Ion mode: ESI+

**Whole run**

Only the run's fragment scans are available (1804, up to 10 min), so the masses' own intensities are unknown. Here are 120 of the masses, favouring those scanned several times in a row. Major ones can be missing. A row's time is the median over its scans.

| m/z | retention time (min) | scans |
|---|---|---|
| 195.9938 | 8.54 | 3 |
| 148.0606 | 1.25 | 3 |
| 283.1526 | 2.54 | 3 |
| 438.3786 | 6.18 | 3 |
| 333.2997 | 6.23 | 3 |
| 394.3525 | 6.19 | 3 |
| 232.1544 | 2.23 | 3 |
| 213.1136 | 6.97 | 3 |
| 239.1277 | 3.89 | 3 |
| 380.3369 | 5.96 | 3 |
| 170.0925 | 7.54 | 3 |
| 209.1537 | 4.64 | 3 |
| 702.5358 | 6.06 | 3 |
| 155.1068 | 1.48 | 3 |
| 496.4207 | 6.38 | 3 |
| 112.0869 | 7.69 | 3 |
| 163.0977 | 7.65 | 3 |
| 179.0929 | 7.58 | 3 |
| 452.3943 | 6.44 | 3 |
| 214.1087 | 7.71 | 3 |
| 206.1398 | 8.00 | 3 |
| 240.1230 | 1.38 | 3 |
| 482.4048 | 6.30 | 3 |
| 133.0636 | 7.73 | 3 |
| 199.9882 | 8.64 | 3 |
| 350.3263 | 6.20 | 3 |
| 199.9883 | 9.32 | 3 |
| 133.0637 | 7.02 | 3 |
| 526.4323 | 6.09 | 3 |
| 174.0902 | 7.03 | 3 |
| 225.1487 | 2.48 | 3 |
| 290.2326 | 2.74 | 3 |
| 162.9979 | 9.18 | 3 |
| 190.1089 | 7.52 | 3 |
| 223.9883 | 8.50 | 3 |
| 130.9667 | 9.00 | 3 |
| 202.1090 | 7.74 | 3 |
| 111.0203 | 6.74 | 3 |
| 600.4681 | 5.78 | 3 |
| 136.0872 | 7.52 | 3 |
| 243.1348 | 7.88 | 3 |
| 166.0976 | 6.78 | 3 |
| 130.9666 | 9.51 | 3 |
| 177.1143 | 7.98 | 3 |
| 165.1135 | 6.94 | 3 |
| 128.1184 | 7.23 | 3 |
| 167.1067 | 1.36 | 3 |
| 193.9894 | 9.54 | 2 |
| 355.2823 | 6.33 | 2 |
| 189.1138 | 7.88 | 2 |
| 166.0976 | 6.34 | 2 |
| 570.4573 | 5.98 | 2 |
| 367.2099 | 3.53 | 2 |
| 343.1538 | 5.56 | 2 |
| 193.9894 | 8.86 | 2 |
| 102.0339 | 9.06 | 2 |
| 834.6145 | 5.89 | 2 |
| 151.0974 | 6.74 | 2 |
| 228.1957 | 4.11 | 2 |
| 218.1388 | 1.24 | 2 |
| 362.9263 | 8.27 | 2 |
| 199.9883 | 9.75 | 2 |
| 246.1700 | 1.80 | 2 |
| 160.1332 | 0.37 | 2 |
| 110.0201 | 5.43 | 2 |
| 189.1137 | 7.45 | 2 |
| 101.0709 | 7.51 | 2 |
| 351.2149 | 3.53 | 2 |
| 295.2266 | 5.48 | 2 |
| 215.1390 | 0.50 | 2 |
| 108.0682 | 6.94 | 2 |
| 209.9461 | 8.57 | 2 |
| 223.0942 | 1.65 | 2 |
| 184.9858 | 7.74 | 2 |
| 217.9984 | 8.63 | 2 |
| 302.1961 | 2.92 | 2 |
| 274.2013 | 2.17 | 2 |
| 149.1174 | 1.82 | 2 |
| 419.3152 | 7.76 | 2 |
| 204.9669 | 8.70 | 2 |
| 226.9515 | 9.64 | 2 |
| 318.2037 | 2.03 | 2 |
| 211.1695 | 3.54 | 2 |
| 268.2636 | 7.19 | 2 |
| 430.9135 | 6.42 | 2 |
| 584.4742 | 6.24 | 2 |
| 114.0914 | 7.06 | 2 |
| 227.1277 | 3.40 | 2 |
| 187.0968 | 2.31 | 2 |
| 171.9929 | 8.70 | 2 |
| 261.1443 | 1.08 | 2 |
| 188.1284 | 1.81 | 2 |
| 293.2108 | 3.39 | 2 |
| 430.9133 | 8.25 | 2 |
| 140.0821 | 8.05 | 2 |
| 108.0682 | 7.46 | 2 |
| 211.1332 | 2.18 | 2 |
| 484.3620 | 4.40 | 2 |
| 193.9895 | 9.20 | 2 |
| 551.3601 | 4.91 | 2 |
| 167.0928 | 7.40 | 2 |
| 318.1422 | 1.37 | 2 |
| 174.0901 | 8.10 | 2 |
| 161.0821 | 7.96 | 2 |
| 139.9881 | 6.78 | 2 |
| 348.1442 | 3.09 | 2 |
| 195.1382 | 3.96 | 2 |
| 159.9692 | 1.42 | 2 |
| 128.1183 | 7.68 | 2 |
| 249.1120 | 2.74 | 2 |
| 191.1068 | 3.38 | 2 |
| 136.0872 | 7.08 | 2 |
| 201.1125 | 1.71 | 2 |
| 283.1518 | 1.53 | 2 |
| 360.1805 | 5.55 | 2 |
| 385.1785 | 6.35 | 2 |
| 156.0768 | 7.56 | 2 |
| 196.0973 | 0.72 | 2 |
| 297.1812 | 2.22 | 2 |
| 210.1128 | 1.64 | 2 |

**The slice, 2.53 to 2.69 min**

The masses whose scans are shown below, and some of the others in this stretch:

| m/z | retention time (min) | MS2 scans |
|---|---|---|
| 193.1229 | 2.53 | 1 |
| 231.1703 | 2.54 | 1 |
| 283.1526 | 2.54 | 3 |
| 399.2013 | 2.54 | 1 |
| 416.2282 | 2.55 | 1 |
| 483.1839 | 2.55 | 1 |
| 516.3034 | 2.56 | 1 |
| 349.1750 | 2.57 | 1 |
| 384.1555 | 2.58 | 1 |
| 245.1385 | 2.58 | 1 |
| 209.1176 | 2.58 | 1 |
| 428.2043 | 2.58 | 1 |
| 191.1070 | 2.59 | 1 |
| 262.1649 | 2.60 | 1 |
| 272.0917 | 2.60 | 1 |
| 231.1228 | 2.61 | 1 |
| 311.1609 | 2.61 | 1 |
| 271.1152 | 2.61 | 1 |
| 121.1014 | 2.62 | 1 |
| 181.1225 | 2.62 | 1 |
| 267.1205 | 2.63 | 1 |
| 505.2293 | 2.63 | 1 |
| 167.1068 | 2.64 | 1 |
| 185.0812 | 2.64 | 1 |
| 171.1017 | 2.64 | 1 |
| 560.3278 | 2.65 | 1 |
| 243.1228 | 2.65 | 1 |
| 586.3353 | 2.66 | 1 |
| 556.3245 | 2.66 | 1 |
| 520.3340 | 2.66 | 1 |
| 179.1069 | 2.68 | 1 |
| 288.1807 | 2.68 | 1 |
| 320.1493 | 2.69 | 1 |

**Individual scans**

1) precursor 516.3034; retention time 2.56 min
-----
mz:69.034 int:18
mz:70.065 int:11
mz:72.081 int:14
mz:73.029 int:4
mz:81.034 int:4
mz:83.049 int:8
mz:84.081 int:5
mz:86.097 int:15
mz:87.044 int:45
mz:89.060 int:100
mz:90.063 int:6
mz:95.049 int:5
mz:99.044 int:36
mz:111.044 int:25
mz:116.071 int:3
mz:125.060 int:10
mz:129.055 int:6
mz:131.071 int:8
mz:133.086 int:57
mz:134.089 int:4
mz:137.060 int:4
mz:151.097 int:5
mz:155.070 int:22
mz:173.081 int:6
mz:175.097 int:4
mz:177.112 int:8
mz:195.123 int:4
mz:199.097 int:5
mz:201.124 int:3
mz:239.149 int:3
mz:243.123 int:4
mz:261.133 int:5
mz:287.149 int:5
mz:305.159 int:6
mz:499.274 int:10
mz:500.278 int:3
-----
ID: Ion formula probably C22H46NO12+.
Possible structures for C22H42O12 [M+NH4]+ (probability):
  0.28 OCCOCCOCCOCCOC1COC2C(OCCOCCOCCOCCO)COC12
  0.06 O=C(CCCCC(=O)OCCOCCOCCOCCO)OCCOCCOCCOCCO
  0.03 OCCOCCOCCOCCOCCOC1COC2C(OCCOCCOCCO)COC12 (in silico)
  0.63 something else
Peak formulas, by exact mass:
  m/z 69.034 C4H5O+
  m/z 73.029 C3H5O2+
  m/z 83.049 C5H7O+
  m/z 87.044 C4H7O2+
  m/z 89.060 C4H9O2+
  m/z 95.049 C6H7O+
  m/z 99.044 C5H7O2+
  m/z 111.044 C6H7O2+
  m/z 125.060 C7H9O2+
  m/z 129.055 C6H9O3+
  m/z 131.071 C6H11O3+
  m/z 133.086 C6H13O3+
  m/z 137.060 C8H9O2+
  m/z 151.097 C6H15O4+
  m/z 155.070 C8H11O3+
  m/z 173.081 C8H13O4+
  m/z 175.097 C8H15O4+
  m/z 177.112 C8H17O4+
  m/z 195.123 C8H19O5+
  m/z 199.097 C10H15O4+
  m/z 243.123 C12H19O5+
  m/z 261.133 C12H21O6+
  m/z 499.274 C22H43O12+ loss of NH3

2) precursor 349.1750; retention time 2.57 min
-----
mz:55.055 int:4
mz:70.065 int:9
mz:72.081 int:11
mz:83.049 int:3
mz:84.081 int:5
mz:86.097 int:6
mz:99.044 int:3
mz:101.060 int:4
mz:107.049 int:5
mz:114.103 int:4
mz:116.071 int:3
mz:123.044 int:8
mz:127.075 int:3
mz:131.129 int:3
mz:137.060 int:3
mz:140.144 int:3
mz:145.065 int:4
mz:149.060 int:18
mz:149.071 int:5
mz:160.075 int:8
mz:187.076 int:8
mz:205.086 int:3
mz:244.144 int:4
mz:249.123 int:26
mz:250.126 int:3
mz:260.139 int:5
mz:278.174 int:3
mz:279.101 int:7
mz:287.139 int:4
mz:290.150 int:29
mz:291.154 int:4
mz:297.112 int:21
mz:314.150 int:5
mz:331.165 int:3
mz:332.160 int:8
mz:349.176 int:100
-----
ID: Ion formula probably C18H25N2O5+. A better scan would help confirm this.
Peak formulas, by exact mass:
  m/z 55.055 C4H7+
  m/z 70.065 C4H8N+
  m/z 72.081 C4H10N+
  m/z 83.049 C5H7O+
  m/z 84.081 C5H10N+
  m/z 86.097 C5H12N+
  m/z 99.044 C5H7O2+
  m/z 101.060 C5H9O2+
  m/z 107.049 C7H7O+
  m/z 116.071 C5H10NO2+
  m/z 123.044 C7H7O2+
  m/z 127.075 C7H11O2+
  m/z 137.060 C8H9O2+
  m/z 140.144 C9H18N+
  m/z 145.065 C10H9O+
  m/z 149.060 C9H9O2+
  m/z 149.071 C8H9N2O+
  m/z 160.075 C10H10NO+
  m/z 187.076 C12H11O2+
  m/z 205.086 C12H13O3+
  m/z 249.123 C13H17N2O3+
  m/z 287.139 C16H19N2O3+ loss of C2H6O2
  m/z 290.150 C17H22O4+•
  m/z 331.165 C18H23N2O4+ loss of H2O
  m/z 349.176 C18H25N2O5+ precursor

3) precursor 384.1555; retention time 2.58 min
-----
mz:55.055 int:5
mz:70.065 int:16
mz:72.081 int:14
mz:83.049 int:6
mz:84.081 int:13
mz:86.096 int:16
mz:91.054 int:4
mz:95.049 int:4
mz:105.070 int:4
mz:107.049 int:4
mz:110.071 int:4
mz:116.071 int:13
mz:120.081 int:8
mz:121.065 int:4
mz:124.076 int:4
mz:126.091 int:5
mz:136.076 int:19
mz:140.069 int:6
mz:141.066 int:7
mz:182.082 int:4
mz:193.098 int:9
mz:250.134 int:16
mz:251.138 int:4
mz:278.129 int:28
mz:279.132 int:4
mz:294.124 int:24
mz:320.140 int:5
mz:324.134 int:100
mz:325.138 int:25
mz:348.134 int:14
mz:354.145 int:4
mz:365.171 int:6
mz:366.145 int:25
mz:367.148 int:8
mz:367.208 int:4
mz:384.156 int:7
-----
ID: Ion formula probably C20H22N3O5+.
Peak formulas, by exact mass:
  m/z 55.055 C4H7+
  m/z 70.065 C4H8N+
  m/z 72.081 C4H10N+
  m/z 83.049 C5H7O+
  m/z 84.081 C5H10N+
  m/z 86.096 C5H12N+
  m/z 91.054 C7H7+
  m/z 105.070 C8H9+
  m/z 107.049 C7H7O+
  m/z 110.071 C5H8N3+
  m/z 116.071 C5H10NO2+
  m/z 120.081 C8H10N+
  m/z 126.091 C7H12NO+
  m/z 136.076 C8H10NO+
  m/z 141.066 C6H9N2O2+
  m/z 182.082 C9H12NO3+
  m/z 193.098 C10H13N2O2+
  m/z 250.134 C16H16N3+
  m/z 278.129 C17H16N3O+
  m/z 294.124 C17H16N3O2+ loss of C3H6O3
  m/z 320.140 C19H18N3O2+ loss of CH2O2 + H2O
  m/z 324.134 C18H18N3O3+ loss of C2H4O2
  m/z 348.134 C20H18N3O3+ loss of 2 H2O
  m/z 366.145 C20H20N3O4+ loss of H2O
  m/z 384.156 C20H22N3O5+ precursor

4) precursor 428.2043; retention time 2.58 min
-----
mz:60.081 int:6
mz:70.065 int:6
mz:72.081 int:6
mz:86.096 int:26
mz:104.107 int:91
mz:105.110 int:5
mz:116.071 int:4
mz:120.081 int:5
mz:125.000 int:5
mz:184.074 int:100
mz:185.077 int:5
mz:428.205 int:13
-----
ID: Probably LPC 9:1;O2, C17H34NO9P, as [M+H]+.
Peak formulas, by exact mass:
  m/z 60.081 C3H10N+
  m/z 70.065 C4H8N+
  m/z 72.081 C4H10N+
  m/z 86.096 C5H12N+
  m/z 104.107 C5H14NO+
  m/z 116.071 C5H10NO2+
  m/z 120.081 C8H10N+
  m/z 125.000 C2H6O4P+
  m/z 184.074 C5H15NO4P+
  m/z 428.205 C17H35NO9P+ precursor

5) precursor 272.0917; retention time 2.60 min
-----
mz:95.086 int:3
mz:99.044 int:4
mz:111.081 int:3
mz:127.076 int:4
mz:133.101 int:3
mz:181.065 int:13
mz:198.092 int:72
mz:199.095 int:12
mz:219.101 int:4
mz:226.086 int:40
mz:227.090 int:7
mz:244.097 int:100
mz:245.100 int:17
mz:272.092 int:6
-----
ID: C15H14NO4+; most likely C15H13NO4 as [M+H]+. No structure assigned.
Possible structures for C15H13NO4 [M+H]+ (probability):
  0.13 O=Cc1ccc2n1C(Cc1ccc(O)cc1)C(=O)OC2
  0.87 something else
Peak formulas, by exact mass:
  m/z 181.065 C13H9O+ loss of C2H5NO3
  m/z 198.092 C13H12NO+ loss of C2H2O3
  m/z 226.086 C14H12NO2+ loss of CH2O2
  m/z 244.097 C14H14NO3+ loss of CO
  m/z 272.092 C15H14NO4+ precursor

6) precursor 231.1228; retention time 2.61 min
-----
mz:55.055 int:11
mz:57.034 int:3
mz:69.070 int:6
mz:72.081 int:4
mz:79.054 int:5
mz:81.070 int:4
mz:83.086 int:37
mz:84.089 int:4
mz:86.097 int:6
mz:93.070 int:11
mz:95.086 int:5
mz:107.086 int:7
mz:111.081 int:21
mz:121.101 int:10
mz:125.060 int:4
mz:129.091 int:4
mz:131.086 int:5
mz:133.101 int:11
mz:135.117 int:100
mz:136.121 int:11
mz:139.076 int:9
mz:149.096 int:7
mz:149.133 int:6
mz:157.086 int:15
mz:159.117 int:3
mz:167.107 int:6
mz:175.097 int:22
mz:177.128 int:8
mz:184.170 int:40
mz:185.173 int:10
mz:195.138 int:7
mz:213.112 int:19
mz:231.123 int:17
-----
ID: C11H19O5+; most likely C11H18O5 as [M+H]+. No structure assigned.
Possible structures for C11H18O5 [M+H]+ (probability):
  0.20 8-(oxiran-2-ylmethoxy)-8-oxooctanoic acid, O=C(O)CCCCCCC(=O)OCC1CO1
  0.80 something else
Peak formulas, by exact mass:
  m/z 55.055 C4H7+
  m/z 69.070 C5H9+
  m/z 79.054 C6H7+
  m/z 81.070 C6H9+
  m/z 83.086 C6H11+
  m/z 93.070 C7H9+
  m/z 95.086 C7H11+
  m/z 107.086 C8H11+
  m/z 111.081 C7H11O+
  m/z 121.101 C9H13+
  m/z 129.091 C7H13O2+
  m/z 131.086 C10H11+
  m/z 133.101 C10H13+
  m/z 135.117 C10H15+ loss of CH4O5
  m/z 139.076 C8H11O2+ loss of C3H8O3
  m/z 149.096 C10H13O+
  m/z 157.086 C8H13O3+ loss of C3H6O2
  m/z 167.107 C10H15O2+ loss of CH2O2 + H2O
  m/z 175.097 C8H15O4+ loss of C3H4O
  m/z 213.112 C11H17O4+ loss of H2O
  m/z 231.123 C11H19O5+ precursor

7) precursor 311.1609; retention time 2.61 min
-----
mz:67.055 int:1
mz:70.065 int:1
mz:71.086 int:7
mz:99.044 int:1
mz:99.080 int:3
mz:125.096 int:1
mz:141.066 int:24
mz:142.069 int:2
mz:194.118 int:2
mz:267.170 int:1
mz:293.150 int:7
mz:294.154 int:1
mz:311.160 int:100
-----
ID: Ion formula probably C15H23N2O5+. A better scan would help confirm this.
Possible structures for C15H19NO5 [M+NH4]+ (probability):
  0.10 2-(2-phenylbutanoylamino)pentanedioic acid, CCC(C(=O)NC(CCC(=O)O)C(=O)O)c1ccccc1
  0.07 2-(4-phenylbutanoylamino)pentanedioic acid, O=C(O)CCC(NC(=O)CCCc1ccccc1)C(=O)O
  0.83 something else
Peak formulas, by exact mass:
  m/z 71.086 C5H11+
  m/z 99.080 C6H11O+
  m/z 141.066 C6H9N2O2+
  m/z 194.118 C11H16NO2+
  m/z 267.170 C14H23N2O3+ loss of CO2
  m/z 293.150 C15H21N2O4+ loss of H2O
  m/z 311.160 C15H23N2O5+ precursor

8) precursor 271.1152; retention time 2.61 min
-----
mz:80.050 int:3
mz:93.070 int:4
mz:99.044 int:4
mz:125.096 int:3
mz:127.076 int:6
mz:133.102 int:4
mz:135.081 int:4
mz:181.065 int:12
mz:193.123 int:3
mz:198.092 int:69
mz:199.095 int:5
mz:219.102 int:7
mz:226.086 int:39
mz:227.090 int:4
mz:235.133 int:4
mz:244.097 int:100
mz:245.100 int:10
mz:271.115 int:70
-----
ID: The ion is C11H20NaO6+. This ion alone may not settle the call. Much of the strong signal is not assigned to this ion.

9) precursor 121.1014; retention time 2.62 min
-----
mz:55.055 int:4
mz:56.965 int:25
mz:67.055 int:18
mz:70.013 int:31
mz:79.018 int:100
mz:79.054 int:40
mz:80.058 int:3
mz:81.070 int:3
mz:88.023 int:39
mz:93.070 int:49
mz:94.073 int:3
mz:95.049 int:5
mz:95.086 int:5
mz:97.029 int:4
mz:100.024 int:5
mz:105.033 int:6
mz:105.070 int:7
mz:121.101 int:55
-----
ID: The ion is C9H13+. A better scan would help confirm this. Much of the strong signal is not assigned to this ion.

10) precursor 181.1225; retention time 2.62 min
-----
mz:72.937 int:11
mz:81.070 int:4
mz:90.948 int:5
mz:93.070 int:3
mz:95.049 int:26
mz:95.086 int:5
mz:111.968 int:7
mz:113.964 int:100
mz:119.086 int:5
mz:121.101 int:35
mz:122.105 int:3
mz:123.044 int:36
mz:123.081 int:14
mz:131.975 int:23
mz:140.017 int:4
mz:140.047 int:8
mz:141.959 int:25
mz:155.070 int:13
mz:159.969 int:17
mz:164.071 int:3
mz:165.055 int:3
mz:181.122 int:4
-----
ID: C11H17O2+; most likely C11H16O2 as [M+H]+. No structure assigned. Much of the strong signal is not assigned to this ion.

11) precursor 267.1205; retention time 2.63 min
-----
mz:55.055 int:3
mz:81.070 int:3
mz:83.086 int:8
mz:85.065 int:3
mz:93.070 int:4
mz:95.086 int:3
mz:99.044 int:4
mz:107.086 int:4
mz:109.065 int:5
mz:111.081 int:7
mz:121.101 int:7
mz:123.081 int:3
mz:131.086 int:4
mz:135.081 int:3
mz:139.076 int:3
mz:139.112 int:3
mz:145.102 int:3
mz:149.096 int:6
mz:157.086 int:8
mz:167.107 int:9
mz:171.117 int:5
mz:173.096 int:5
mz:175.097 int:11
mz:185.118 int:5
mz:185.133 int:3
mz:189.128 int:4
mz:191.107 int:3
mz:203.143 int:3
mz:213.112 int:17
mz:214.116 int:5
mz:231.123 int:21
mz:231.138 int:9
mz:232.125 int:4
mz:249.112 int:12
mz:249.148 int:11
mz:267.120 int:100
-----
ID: C12H20NaO5+; most likely C12H20O5 as [M+Na]+. No structure assigned.
Peak formulas, by exact mass:
  m/z 55.055 C4H7+
  m/z 81.070 C6H9+
  m/z 83.086 C6H11+
  m/z 85.065 C5H9O+
  m/z 93.070 C7H9+
  m/z 95.086 C7H11+
  m/z 99.044 C5H7O2+
  m/z 107.086 C8H11+
  m/z 109.065 C7H9O+
  m/z 111.081 C7H11O+
  m/z 121.101 C9H13+
  m/z 123.081 C8H11O+
  m/z 131.086 C10H11+
  m/z 135.081 C9H11O+
  m/z 139.076 C8H11O2+
  m/z 139.112 C9H15O+
  m/z 145.102 C11H13+
  m/z 149.096 C10H13O+
  m/z 157.086 C8H13O3+
  m/z 167.107 C10H15O2+
  m/z 173.096 C12H13O+
  m/z 175.097 C8H15O4+ loss of C4H5NaO
  m/z 185.118 C10H17O3+ loss of C2H3NaO2
  m/z 191.107 C12H15O2+
  m/z 213.112 C11H17O4+ loss of CH3NaO
  m/z 231.123 C11H19O5+ loss of CHNa
  m/z 267.120 C12H20NaO5+ precursor

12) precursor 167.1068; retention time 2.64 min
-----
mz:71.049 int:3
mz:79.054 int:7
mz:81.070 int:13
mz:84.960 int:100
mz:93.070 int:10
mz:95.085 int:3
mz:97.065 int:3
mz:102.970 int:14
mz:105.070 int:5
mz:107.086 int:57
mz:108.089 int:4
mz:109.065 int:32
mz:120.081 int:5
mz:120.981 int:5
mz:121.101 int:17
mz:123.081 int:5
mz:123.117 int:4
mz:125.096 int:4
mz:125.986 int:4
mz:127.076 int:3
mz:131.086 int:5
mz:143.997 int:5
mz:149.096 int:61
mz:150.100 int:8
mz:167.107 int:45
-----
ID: The ion is C10H15O2+.
Peak formulas, by exact mass:
  m/z 79.054 C6H7+ loss of C4H8O2
  m/z 81.070 C6H9+ loss of C4H6O2
  m/z 93.070 C7H9+ loss of C3H6O2
  m/z 105.070 C8H9+ loss of C2H6O2
  m/z 107.086 C8H11+ loss of C2H4O2
  m/z 109.065 C7H9O+ loss of C3H6O
  m/z 121.101 C9H13+ loss of CH2O2
  m/z 123.081 C8H11O+ loss of C2H4O
  m/z 131.086 C10H11+ loss of 2 H2O
  m/z 149.096 C10H13O+ loss of H2O
  m/z 167.107 C10H15O2+ precursor

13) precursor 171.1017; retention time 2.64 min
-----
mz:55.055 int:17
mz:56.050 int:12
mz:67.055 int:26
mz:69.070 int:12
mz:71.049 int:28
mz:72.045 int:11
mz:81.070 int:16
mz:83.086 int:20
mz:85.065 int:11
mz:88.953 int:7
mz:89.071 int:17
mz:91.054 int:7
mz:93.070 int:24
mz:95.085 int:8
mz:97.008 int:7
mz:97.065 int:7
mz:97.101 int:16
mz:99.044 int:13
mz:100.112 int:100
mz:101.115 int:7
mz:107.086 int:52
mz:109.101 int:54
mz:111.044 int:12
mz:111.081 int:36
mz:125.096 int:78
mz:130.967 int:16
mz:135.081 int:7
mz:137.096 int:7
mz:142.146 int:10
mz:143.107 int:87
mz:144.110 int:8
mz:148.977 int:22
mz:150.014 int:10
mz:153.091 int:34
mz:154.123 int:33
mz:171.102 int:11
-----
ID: C9H15O3+; most likely C9H14O3 as [M+H]+. No structure assigned.
Peak formulas, by exact mass:
  m/z 55.055 C4H7+
  m/z 67.055 C5H7+
  m/z 69.070 C5H9+
  m/z 71.049 C4H7O+
  m/z 81.070 C6H9+ loss of C3H6O3
  m/z 83.086 C6H11+ loss of C3H4O3
  m/z 85.065 C5H9O+ loss of C4H6O2
  m/z 91.054 C7H7+
  m/z 93.070 C7H9+ loss of C2H6O3
  m/z 95.085 C7H11+ loss of C2H4O3
  m/z 97.065 C6H9O+ loss of C3H6O2
  m/z 97.101 C7H13+ loss of C2H2O3
  m/z 99.044 C5H7O2+ loss of C4H8O
  m/z 107.086 C8H11+ loss of CH2O2 + H2O
  m/z 109.101 C8H13+ loss of CH2O3
  m/z 111.044 C6H7O2+ loss of C3H8O
  m/z 111.081 C7H11O+ loss of C2H4O2
  m/z 125.096 C8H13O+ loss of CH2O2
  m/z 135.081 C9H11O+ loss of 2 H2O
  m/z 143.107 C8H15O2+ loss of CO
  m/z 153.091 C9H13O2+ loss of H2O
  m/z 171.102 C9H15O3+ precursor

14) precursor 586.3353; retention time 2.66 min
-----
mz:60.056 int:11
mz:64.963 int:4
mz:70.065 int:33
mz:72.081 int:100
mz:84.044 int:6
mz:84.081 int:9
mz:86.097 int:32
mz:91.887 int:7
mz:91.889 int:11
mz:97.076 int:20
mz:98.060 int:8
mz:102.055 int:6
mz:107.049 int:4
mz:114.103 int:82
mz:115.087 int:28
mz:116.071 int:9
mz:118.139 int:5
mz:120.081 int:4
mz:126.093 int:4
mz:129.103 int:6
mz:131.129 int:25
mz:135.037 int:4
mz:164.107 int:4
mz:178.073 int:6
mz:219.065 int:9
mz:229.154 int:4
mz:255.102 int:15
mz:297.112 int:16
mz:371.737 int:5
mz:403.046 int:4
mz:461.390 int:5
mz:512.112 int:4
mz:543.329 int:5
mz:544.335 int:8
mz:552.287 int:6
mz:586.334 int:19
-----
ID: Small ions: 131.129 C5H15N4+, 129.103 C6H13N2O+, 116.071 C5H10NO2+, 115.087 C5H11N2O+, 114.103 C5H12N3+, 102.055 C4H8NO2+, 98.060 C5H8NO+, 97.076 C5H9N2+, 86.097 C5H12N+, 84.081 C5H10N+, 84.044 C4H6NO+, 72.081 C4H10N+, 70.065 C4H8N+. Possible markers: 86.097 (leucine or isoleucine immonium), 70.065 (proline immonium).

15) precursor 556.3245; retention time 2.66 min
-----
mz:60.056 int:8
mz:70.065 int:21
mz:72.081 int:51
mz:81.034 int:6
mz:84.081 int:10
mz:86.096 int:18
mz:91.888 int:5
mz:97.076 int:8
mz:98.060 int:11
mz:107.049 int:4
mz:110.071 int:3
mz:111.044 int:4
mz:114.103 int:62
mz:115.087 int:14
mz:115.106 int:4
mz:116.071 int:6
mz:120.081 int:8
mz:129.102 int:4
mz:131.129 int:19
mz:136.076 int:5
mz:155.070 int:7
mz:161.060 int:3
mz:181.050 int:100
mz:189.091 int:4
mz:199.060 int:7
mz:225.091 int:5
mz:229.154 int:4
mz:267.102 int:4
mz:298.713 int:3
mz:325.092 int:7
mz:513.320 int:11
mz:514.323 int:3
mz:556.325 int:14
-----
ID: C28H42N7O5+; most likely C28H41N7O5 as [M+H]+. No structure assigned. A better scan would help confirm this.
Peak formulas, by exact mass:
  m/z 70.065 C4H8N+
  m/z 72.081 C4H10N+
  m/z 81.034 C5H5O+
  m/z 84.081 C5H10N+
  m/z 86.096 C5H12N+
  m/z 97.076 C5H9N2+
  m/z 98.060 C5H8NO+
  m/z 107.049 C7H7O+
  m/z 114.103 C5H12N3+
  m/z 115.087 C5H11N2O+
  m/z 116.071 C5H10NO2+
  m/z 120.081 C8H10N+
  m/z 131.129 C5H15N4+
  m/z 136.076 C8H10NO+
  m/z 155.070 C8H11O3+
  m/z 181.050 C9H9O4+
  m/z 199.060 C9H11O5+
  m/z 225.091 C15H13O2+
  m/z 513.320 C27H41N6O4+ loss of HNCO
  m/z 556.325 C28H42N7O5+ precursor

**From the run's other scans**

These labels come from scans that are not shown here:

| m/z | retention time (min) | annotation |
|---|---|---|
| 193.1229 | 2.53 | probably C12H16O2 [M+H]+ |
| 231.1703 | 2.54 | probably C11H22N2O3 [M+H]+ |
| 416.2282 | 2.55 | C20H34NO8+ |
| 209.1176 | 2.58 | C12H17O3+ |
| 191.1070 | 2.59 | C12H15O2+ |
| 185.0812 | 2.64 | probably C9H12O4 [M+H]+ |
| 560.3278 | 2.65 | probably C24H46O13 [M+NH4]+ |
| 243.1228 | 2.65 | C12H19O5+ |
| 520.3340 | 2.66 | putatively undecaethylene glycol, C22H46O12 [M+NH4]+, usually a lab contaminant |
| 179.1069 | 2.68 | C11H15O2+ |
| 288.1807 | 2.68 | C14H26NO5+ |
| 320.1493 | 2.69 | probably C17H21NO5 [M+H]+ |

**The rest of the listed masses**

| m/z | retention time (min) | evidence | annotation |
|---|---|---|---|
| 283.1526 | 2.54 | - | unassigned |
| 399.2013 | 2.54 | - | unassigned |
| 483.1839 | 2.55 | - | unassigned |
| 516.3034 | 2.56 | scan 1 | tentatively C22H46NO12+ |
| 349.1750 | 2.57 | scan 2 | tentatively C18H25N2O5+ |
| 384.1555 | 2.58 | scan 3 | tentatively C20H22N3O5+ |
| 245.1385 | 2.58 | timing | probably [M+H]+ of the molecule that gives 267.1205 (C12H20O5) |
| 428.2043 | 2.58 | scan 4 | likely LPC 9:1;O2, C17H34NO9P [M+H]+ |
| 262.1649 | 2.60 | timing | probably [M+NH4]+ of the molecule that gives 267.1205 (C12H20O5) |
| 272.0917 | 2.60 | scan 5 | probably C15H13NO4 [M+H]+ |
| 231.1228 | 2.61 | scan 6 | probably C11H18O5 [M+H]+ |
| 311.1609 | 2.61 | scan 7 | tentatively C15H23N2O5+ |
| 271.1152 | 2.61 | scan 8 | probably C11H20NaO6+ (the spectrum may be mixed) |
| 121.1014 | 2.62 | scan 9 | probably C9H13+ (the spectrum may be mixed) |
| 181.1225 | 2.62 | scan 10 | probably C11H16O2 [M+H]+ (the spectrum may be mixed) |
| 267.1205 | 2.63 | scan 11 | probably C12H20O5 [M+Na]+ |
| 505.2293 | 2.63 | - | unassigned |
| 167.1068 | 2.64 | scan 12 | C10H15O2+ |
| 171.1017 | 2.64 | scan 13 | probably C9H14O3 [M+H]+ |
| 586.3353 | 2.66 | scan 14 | unassigned |
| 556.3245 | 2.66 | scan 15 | probably C28H41N7O5 [M+H]+ |

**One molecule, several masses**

- At 2.63 min, 3 masses probably come from one molecule, C12H20O5: 267.1205 [M+Na]+, 245.1385 [M+H]+ and 262.1649 [M+NH4]+.